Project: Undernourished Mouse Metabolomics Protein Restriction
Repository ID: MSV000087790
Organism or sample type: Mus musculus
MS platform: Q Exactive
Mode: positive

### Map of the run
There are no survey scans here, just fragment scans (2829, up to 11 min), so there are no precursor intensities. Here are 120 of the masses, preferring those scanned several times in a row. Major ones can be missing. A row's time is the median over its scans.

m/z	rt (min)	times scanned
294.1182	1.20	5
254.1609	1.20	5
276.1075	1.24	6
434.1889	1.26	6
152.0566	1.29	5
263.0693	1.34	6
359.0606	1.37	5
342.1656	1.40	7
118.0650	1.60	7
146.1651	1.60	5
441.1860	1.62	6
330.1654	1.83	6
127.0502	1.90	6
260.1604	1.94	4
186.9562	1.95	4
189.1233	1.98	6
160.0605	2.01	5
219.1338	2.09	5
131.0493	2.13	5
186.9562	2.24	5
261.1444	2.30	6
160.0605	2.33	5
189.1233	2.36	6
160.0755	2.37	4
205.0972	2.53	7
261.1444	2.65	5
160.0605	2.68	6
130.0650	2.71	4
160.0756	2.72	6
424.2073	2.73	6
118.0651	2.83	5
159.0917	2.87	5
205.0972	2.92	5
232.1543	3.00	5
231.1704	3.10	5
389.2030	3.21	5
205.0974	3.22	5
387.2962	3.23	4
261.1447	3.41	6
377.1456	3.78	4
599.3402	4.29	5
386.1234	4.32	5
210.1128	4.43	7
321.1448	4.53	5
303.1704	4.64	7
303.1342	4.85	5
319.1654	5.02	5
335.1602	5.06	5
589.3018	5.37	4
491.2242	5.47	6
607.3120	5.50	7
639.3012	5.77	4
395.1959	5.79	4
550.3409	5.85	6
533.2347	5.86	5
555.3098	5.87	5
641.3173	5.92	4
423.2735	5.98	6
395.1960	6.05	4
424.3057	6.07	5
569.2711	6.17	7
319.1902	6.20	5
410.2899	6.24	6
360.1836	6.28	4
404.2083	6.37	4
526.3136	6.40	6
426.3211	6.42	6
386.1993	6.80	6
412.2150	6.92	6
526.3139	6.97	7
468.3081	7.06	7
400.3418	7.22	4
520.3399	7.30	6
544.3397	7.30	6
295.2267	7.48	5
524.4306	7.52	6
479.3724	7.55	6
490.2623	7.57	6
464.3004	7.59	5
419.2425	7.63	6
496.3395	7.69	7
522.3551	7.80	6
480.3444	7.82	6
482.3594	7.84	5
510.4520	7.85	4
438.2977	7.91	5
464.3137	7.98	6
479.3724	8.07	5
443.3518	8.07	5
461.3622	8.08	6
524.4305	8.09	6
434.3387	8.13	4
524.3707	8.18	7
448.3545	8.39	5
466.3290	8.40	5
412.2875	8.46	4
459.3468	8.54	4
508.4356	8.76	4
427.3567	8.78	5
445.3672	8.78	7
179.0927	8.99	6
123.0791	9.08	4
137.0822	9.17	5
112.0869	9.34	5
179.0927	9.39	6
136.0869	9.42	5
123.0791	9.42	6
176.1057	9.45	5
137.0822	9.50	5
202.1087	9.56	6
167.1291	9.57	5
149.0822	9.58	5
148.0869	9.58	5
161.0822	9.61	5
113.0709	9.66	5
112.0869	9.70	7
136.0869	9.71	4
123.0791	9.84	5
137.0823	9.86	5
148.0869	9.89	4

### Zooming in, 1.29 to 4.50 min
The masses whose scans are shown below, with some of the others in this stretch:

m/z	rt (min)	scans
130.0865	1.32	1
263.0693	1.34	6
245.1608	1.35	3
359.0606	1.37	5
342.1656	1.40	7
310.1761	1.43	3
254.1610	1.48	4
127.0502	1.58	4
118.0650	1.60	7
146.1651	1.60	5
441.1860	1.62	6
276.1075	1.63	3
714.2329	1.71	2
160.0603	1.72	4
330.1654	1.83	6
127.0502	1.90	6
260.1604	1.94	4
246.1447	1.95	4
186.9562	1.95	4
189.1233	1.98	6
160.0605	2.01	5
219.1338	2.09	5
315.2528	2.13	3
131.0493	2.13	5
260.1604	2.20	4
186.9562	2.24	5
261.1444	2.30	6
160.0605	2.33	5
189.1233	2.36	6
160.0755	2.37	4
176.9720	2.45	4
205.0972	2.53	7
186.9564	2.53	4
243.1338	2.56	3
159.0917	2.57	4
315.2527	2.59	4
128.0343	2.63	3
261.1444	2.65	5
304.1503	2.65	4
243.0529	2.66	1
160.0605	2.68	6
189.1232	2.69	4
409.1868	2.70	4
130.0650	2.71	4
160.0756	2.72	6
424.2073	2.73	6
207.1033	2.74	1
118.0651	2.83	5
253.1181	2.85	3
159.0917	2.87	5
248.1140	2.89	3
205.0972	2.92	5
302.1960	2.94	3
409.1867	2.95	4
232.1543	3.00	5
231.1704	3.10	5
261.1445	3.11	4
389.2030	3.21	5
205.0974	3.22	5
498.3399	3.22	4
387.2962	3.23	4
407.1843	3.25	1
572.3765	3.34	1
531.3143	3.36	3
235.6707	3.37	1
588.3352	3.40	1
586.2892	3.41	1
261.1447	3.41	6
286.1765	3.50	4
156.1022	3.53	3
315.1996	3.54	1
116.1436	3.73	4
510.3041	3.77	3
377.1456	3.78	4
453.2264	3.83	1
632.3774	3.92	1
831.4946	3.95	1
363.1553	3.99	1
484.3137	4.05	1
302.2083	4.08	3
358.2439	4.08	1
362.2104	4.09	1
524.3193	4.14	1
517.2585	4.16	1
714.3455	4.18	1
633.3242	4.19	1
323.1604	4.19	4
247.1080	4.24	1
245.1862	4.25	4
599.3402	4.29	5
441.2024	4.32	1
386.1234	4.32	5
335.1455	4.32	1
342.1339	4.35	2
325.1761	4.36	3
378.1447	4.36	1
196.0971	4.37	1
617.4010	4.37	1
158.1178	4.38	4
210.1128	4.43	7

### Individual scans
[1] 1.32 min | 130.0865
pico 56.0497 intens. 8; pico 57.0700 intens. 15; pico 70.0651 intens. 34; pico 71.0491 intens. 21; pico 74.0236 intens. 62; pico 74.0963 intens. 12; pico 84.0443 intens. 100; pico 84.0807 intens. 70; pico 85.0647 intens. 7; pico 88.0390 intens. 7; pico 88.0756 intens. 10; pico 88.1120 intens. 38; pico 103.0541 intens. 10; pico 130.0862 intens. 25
The ion is C6H12NO2+.

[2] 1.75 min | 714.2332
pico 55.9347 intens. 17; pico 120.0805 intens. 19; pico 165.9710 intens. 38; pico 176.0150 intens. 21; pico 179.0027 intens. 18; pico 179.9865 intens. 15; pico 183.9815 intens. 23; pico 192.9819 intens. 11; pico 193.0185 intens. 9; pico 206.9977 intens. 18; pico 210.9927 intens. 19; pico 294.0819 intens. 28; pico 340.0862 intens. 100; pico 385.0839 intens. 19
Fragments with one fitting formula: 120.0805 C8H10N+. No formula scored well. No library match.

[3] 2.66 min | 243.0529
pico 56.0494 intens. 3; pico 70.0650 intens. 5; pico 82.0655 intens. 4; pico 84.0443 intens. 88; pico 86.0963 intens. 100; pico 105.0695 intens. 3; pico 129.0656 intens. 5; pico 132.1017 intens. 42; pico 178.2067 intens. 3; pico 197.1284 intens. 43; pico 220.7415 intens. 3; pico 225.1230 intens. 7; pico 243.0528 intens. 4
Ion formula probably C11H12KN2O2+. Another ion of the same compound would help confirm this.

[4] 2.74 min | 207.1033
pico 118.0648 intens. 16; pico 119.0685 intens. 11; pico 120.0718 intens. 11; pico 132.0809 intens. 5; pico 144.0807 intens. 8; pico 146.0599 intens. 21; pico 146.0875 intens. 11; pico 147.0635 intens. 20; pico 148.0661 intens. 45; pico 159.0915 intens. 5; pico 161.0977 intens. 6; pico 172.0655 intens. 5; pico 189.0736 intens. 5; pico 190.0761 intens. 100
Mass differences fit NH3 to 190.0761. Ion formula probably C11H13N2O2+. The selected precursor is its M+2 isotope peak.

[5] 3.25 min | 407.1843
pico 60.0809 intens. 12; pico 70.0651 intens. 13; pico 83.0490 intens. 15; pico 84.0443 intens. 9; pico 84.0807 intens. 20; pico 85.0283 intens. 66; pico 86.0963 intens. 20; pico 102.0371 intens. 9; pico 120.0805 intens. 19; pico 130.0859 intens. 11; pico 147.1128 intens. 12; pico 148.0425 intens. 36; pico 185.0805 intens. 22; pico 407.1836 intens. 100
Fragments with one fitting formula: 120.0805 C8H10N+, 86.0963 C5H12N+, 85.0283 C4H5O2+, 84.0807 C5H10N+, 83.0490 C5H7O+. Formula candidates: C17H31N2O7S+, score 0.60. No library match.

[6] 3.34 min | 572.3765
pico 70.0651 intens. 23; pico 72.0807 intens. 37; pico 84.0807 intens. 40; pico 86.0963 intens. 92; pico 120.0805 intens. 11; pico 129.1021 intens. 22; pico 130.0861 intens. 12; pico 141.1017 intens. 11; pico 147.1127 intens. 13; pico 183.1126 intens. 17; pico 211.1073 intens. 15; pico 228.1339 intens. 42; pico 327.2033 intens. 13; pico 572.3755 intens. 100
Fragments with one fitting formula: 129.1021 C6H13N2O+, 86.0963 C5H12N+, 84.0807 C5H10N+, 72.0807 C4H10N+, 70.0651 C4H8N+. No formula scored well. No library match.

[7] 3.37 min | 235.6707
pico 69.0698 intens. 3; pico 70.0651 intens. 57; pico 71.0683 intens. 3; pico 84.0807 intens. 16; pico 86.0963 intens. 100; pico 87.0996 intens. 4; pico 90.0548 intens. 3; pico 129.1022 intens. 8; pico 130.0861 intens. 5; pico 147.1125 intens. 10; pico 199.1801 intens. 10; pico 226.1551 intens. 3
No formula scored well. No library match.

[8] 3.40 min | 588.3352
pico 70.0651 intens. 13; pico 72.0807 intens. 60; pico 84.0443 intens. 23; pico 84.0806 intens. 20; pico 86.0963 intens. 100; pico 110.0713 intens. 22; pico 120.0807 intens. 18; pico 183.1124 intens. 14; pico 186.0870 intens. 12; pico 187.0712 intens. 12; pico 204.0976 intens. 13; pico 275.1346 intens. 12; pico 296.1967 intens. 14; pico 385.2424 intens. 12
Ion formula probably C25H46N7O9+.

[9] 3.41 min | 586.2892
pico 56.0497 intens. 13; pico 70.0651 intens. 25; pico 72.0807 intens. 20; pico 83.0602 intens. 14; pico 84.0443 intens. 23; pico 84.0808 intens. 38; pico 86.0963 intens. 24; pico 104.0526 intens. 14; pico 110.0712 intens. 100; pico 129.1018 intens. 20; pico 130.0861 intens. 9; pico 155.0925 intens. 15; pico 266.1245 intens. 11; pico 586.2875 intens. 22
Fragments with one fitting formula: 110.0712 C5H8N3+, 86.0963 C5H12N+, 84.0808 C5H10N+, 84.0443 C4H6NO+, 70.0651 C4H8N+. No formula scored well. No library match.

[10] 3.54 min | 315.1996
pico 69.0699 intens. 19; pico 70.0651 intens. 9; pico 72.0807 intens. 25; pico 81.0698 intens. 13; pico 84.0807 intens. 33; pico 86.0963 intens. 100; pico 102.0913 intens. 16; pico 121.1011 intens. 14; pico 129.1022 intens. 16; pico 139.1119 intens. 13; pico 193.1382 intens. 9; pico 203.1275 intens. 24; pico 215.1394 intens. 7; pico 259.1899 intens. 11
Fragments with one fitting formula: 102.0913 C5H12NO+, 86.0963 C5H12N+, 84.0807 C5H10N+, 72.0807 C4H10N+, 69.0699 C5H9+. No formula scored well. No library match.

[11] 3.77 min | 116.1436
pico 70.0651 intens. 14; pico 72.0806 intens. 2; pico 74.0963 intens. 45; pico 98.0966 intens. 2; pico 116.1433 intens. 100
Mass differences fit C3H6 to 74.0963. Likely formula C7H17N ([M+H]+, ion C7H18N+). Class: Organonitrogen compounds.

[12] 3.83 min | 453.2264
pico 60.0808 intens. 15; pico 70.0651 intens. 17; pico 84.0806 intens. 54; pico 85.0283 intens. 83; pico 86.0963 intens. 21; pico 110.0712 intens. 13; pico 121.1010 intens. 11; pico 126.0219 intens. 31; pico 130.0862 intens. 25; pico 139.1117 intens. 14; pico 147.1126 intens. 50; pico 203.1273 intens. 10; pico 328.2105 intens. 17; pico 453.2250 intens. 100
Fragments with one fitting formula: 147.1126 C6H15N2O2+, 130.0862 C6H12NO2+, 86.0963 C5H12N+, 85.0283 C4H5O2+, 84.0806 C5H10N+. Formula candidates: C19H37N2O8S+, score 0.14. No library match.

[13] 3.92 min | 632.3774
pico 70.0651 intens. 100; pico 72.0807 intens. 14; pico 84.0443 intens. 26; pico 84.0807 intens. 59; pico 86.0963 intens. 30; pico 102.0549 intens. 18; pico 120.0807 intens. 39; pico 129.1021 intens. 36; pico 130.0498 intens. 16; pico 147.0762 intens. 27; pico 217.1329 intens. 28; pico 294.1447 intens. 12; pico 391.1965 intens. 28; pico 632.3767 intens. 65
Likely formula C31H49N7O7 ([M+H]+, ion C31H50N7O7+).

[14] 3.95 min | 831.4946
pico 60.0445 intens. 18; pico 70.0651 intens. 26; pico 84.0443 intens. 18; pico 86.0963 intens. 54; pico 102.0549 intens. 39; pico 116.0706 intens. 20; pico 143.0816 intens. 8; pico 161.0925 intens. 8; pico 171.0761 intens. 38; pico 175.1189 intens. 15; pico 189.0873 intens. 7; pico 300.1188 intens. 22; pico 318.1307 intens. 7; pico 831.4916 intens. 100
Ion formula probably C36H67N10O12+.

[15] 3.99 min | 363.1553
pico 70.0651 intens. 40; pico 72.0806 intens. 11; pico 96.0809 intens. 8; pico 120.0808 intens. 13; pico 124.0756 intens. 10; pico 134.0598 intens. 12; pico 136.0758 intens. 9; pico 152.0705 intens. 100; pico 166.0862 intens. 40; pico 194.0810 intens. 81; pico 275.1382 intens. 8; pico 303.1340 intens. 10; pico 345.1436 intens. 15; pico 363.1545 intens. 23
Likely formula C18H22N2O6 ([M+H]+, ion C18H23N2O6+).

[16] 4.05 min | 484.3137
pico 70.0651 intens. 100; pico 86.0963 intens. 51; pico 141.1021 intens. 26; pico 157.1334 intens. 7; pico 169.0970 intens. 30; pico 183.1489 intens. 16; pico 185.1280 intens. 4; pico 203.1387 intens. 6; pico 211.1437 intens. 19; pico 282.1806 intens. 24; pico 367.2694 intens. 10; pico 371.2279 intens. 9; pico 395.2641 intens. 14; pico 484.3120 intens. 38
Likely formula C23H41N5O6 ([M+H]+, ion C23H42N5O6+). Class: Polypeptides.
Chance of each structure for C23H41N5O6 [M+H]+:
CCC(C)C(N)C(=O)N1CCCC1C(=O)NC(C)C(=O)NC(C(=O)NC(C)C(=O)O)C(C)CC (in silico), p=0.09
CCC(C)C(NC(=O)C(C)NC(=O)C1CCCN1C(=O)C(N)CC(C)C)C(=O)NC(C)C(=O)O (in silico), p=0.03
something else, p=0.88

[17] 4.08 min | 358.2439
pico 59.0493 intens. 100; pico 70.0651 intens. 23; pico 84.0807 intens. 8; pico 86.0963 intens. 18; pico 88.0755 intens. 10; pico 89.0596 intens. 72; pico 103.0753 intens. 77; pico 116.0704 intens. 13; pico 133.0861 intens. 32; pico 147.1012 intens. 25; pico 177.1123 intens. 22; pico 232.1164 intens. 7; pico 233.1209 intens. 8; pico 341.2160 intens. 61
The ion is C15H36NO8+. Class: Organooxygen compounds.

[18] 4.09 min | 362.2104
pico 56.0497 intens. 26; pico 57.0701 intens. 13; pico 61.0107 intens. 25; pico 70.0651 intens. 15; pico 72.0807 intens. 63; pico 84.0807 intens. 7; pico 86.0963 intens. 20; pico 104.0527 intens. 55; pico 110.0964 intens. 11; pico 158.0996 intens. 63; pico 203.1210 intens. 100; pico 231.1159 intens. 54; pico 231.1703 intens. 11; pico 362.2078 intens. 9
Likely formula C16H31N3O4S ([M+H]+, ion C16H32N3O4S+).

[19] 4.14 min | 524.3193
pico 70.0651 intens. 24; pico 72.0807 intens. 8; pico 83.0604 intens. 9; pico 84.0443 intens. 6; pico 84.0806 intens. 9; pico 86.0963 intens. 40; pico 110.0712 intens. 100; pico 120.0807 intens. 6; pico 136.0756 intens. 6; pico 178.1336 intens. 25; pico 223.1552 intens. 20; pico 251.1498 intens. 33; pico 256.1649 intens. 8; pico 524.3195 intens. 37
Fragments with one fitting formula: 110.0712 C5H8N3+, 86.0963 C5H12N+, 84.0806 C5H10N+, 83.0604 C4H7N2+, 70.0651 C4H8N+. No formula scored well. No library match.

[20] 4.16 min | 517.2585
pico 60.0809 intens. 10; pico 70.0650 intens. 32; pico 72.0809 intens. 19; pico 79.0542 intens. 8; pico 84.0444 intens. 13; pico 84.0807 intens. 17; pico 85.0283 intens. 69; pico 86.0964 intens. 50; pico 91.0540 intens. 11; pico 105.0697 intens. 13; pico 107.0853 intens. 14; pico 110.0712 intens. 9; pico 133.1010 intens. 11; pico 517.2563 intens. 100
Fragments with one fitting formula: 86.0964 C5H12N+, 85.0283 C4H5O2+, 84.0807 C5H10N+, 72.0809 C4H10N+, 70.0650 C4H8N+. Formula candidates: C25H37N6O4S+, score 0.14. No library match.

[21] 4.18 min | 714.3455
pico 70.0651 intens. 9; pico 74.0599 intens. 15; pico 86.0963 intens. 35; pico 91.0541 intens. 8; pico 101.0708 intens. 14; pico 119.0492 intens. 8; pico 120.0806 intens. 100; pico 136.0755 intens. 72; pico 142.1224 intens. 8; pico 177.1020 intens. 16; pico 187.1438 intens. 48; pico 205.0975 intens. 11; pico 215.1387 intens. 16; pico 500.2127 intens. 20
Likely formula C34H47N7O10 ([M+H]+, ion C34H48N7O10+). Class: Polypeptides.
Chance of each structure for C34H47N7O10 [M+H]+:
CC(C)CC(NC(=O)C(N)C(C)O)C(=O)NC(Cc1ccc(O)cc1)C(=O)NCC(=O)NC(Cc1ccccc1)C(=O)NC(CC(N)=O)C(=O)O (in silico), p=0.17
something else, p=0.83

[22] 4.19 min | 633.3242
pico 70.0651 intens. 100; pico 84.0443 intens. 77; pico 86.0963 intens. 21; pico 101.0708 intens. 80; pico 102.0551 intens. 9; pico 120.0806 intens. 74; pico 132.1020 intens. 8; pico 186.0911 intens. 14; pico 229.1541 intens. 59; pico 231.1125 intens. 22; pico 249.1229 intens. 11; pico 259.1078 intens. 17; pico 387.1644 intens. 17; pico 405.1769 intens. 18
Likely formula C30H44N6O9 ([M+H]+, ion C30H45N6O9+). Class: Polypeptides.

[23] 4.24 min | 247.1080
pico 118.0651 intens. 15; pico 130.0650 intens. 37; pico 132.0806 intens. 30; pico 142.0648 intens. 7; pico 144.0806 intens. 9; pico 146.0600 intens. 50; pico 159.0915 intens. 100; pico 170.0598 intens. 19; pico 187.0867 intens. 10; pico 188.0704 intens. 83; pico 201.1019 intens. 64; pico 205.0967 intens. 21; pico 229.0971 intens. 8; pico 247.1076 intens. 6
Level 2: N-Acetyltryptophan | C13H14N2O3 | [M+H]+ | C(C)(O)=NC(Cc1c[nH]c2ccccc12)C(=O)O

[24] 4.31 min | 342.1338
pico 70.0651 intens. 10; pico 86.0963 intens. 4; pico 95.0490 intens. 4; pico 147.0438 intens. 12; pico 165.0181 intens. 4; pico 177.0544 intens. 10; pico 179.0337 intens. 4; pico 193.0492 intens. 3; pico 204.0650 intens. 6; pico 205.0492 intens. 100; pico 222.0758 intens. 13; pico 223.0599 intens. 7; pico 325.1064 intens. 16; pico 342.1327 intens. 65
The ion is C19H20NO5+. Class: Flavonoids.

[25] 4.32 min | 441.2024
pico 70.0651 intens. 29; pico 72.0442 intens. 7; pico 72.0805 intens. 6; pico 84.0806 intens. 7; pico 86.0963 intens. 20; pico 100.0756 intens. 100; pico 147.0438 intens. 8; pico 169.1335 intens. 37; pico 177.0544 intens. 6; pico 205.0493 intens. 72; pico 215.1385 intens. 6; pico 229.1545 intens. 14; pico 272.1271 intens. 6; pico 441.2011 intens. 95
Fragments with one fitting formula: 169.1335 C9H17N2O+, 100.0756 C5H10NO+, 86.0963 C5H12N+, 84.0806 C5H10N+, 70.0651 C4H8N+. Formula candidates: C24H29N2O6+, score 0.36. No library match.

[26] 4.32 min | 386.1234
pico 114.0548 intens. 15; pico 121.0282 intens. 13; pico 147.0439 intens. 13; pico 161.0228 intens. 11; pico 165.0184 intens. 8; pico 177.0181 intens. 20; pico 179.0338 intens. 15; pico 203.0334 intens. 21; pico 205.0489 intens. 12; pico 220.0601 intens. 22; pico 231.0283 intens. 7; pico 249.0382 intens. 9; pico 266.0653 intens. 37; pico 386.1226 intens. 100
The ion is C20H20NO7+. Class: Flavonoids.

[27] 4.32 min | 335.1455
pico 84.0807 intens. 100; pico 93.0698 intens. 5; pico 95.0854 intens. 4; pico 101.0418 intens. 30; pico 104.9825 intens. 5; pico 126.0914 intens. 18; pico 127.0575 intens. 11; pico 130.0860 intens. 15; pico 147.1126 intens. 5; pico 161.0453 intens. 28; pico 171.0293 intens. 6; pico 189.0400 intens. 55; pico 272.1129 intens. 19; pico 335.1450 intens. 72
[M+H]+ of C14H26N2O3S2, probably Lipoyllysine, NC(CCCCNC(=O)CCCCC1CCSS1)C(=O)O. Class: Dithiolanes.
Chance of each structure for C14H26N2O3S2 [M+H]+:
Lipoyllysine, NC(CCCCNC(=O)CCCCC1CCSS1)C(=O)O, p=0.71
6-amino-2-[5-(dithiolan-3-yl)pentanoylamino]hexanoic acid, NCCCCC(NC(=O)CCCCC1CCSS1)C(=O)O, p=0.04
something else, p=0.25

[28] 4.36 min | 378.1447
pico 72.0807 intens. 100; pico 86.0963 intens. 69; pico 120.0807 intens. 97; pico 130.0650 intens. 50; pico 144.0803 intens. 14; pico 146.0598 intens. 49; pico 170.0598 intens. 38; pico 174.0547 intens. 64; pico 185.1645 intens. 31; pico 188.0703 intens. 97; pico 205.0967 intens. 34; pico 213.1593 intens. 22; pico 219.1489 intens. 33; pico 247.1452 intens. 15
Likely formula C21H19N3O4 ([M+H]+, ion C21H20N3O4+).

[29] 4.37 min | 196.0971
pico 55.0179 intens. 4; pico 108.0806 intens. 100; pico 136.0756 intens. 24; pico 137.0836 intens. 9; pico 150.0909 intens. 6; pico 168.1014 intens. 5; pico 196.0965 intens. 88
The ion is C10H14NO3+.

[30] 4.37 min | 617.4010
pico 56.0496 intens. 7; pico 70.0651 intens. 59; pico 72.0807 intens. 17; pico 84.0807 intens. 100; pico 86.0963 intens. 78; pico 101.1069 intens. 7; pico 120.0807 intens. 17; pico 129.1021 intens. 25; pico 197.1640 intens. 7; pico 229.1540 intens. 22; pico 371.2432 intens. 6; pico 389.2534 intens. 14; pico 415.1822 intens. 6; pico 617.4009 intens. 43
Likely formula C32H52N6O6 ([M+H]+, ion C32H53N6O6+).

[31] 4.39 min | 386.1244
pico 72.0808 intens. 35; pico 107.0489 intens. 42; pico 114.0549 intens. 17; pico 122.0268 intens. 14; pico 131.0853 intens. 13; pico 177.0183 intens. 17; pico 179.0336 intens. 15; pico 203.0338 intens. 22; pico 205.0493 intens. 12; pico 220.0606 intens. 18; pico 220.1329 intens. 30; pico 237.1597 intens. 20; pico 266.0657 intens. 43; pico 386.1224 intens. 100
Ion formula probably C20H20NO7+. A better scan would help confirm this.

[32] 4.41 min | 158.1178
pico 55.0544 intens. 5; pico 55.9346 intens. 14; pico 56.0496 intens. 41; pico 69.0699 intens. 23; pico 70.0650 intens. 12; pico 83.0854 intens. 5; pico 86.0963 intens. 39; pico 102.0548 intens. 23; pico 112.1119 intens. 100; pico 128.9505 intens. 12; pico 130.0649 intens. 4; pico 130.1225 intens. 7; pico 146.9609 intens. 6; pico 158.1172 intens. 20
Mass differences fit CH2O2 to 112.1119, C4H8 to 102.0548. Likely formula C8H15NO2 ([M+H]+, ion C8H16NO2+).
Chance of each structure for C8H15NO2 [M+H]+:
2-methyl-4-(2-methylpropyl)-1,3-oxazolidin-5-one, CC(C)CC1NC(C)OC1=O, p=0.08
2-(ethenylamino)-4-methylpentanoic acid, C=CNC(CC(C)C)C(=O)O, p=0.05
something else, p=0.87

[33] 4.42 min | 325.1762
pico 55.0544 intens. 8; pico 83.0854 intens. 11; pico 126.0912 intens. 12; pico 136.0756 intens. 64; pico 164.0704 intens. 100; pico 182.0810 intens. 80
Ion formula probably C16H25N2O5+. Another ion of the same compound would help confirm this.

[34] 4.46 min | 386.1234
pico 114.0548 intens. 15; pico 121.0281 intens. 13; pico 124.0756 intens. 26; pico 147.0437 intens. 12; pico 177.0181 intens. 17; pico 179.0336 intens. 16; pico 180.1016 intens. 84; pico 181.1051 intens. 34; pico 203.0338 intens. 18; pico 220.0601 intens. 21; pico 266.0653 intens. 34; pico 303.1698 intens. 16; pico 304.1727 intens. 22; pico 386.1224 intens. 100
Likely formula C20H19NO7 ([M+H]+, ion C20H20NO7+). A better scan would help confirm this.
Chance of each structure for C20H19NO7 [M+H]+:
O=C1CC(c2ccc(O)cc2)Oc2cc(O)c(C3CCC(C(=O)O)N3)c(O)c21 (in silico), p=0.12
something else, p=0.88

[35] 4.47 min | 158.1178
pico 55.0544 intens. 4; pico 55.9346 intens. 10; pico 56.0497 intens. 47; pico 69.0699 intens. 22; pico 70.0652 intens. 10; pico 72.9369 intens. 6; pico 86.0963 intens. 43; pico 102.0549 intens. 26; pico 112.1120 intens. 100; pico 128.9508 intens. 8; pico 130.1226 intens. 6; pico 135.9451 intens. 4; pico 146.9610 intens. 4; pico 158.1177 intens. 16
Mass differences fit CH2O2 to 112.1120, C4H8 to 102.0549. Likely formula C8H15NO2 ([M+H]+, ion C8H16NO2+).
Chance of each structure for C8H15NO2 [M+H]+:
2-(ethenylamino)-4-methylpentanoic acid, C=CNC(CC(C)C)C(=O)O, p=0.13
2-methyl-4-(2-methylpropyl)-1,3-oxazolidin-5-one, CC(C)CC1NC(C)OC1=O, p=0.04
something else, p=0.83

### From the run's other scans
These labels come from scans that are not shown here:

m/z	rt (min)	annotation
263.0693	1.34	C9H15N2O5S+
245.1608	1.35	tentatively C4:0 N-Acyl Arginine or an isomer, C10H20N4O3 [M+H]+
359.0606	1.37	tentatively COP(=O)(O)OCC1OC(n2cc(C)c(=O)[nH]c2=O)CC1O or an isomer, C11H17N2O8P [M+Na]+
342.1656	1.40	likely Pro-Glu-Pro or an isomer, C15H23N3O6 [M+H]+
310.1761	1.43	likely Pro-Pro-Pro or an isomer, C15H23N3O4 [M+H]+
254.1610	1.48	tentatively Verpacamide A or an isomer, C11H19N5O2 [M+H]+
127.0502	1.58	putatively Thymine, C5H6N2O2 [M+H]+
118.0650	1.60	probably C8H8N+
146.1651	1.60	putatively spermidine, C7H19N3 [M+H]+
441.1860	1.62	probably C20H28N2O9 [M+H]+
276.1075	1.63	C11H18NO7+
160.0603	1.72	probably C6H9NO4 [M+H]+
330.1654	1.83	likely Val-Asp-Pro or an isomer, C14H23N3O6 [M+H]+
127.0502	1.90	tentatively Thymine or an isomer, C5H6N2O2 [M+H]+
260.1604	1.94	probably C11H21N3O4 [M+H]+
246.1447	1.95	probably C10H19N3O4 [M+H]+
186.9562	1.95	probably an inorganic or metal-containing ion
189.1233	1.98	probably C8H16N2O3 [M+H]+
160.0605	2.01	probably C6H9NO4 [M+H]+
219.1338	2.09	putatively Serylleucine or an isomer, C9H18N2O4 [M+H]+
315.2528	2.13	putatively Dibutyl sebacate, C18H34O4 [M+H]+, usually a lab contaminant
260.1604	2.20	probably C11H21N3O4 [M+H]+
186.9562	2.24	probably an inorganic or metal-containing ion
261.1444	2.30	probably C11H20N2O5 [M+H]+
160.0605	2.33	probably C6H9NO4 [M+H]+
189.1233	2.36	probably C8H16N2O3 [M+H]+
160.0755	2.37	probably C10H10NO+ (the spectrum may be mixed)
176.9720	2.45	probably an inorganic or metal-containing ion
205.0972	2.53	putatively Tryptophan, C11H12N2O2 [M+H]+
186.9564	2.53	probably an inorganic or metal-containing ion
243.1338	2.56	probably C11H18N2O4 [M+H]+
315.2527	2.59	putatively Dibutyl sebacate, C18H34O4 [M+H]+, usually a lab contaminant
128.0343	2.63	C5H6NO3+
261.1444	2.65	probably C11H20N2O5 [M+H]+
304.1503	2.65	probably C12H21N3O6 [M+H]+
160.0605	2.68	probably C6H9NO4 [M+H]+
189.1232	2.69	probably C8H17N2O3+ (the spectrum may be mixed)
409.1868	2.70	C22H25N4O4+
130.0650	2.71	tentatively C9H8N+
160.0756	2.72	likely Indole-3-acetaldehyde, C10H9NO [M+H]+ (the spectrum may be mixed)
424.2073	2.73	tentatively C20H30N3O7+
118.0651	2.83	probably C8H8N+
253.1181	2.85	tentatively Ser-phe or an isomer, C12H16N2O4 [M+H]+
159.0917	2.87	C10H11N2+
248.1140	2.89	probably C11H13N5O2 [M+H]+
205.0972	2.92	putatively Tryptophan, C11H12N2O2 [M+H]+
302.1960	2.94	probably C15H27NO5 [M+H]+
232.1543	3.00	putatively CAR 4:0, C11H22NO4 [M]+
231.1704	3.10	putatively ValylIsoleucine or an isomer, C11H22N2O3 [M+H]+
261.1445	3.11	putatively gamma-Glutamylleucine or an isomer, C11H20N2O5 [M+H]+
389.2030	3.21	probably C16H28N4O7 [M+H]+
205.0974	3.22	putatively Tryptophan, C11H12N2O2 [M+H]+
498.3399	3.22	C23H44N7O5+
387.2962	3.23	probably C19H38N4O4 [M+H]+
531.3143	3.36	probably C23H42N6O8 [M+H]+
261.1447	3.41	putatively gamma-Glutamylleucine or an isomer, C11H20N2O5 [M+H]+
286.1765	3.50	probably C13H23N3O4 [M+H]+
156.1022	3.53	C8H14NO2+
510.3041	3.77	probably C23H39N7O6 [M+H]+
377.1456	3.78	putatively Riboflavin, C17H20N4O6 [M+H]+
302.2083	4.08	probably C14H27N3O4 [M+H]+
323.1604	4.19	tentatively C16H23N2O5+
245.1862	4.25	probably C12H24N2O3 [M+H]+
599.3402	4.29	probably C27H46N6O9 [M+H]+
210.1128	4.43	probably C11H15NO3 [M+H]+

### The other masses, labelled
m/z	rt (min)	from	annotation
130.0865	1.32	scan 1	C6H12NO2+
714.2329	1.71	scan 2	unlabelled
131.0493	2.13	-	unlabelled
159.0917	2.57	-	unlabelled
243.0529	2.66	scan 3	tentatively C11H12KN2O2+
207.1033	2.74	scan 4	perhaps an isotope peak of C11H13N2O2+
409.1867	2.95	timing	probably [2M+H]+ of the molecule that gives 205.0972 (putatively Tryptophan)
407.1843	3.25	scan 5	unlabelled
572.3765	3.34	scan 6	unlabelled
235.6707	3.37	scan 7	unlabelled
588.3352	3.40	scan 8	tentatively C25H46N7O9+
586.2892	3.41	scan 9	unlabelled
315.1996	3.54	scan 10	unlabelled
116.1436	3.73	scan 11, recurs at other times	probably C7H17N [M+H]+ (perhaps background, or a peak's tail)
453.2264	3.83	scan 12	unlabelled
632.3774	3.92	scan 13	probably C31H49N7O7 [M+H]+
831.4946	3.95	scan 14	tentatively C36H67N10O12+
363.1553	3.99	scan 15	probably C18H22N2O6 [M+H]+
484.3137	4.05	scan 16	probably C23H41N5O6 [M+H]+
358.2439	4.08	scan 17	C15H36NO8+, in a PEG-type series, so probably a contaminant
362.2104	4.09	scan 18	probably C16H31N3O4S [M+H]+
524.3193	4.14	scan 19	unlabelled
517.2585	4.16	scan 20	unlabelled
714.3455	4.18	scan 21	probably C34H47N7O10 [M+H]+
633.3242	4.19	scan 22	probably C30H44N6O9 [M+H]+
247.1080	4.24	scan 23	putatively N-Acetyltryptophan, C13H14N2O3 [M+H]+
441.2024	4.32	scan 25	unlabelled
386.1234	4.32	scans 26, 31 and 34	probably C20H19NO7 [M+H]+
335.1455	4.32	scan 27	likely Lipoyllysine, C14H26N2O3S2 [M+H]+
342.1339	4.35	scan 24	C19H20NO5+
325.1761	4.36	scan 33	tentatively C16H25N2O5+
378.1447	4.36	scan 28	probably C21H19N3O4 [M+H]+
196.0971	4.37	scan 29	C10H14NO3+
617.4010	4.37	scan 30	probably C32H52N6O6 [M+H]+
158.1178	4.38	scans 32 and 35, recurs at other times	probably C8H15NO2 [M+H]+ (perhaps background, or a peak's tail)

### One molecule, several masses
- At 2.92 min, 2 masses probably come from one molecule, putatively Tryptophan (C11H12N2O2): 205.0972 [M+H]+ and 409.1867 [2M+H]+.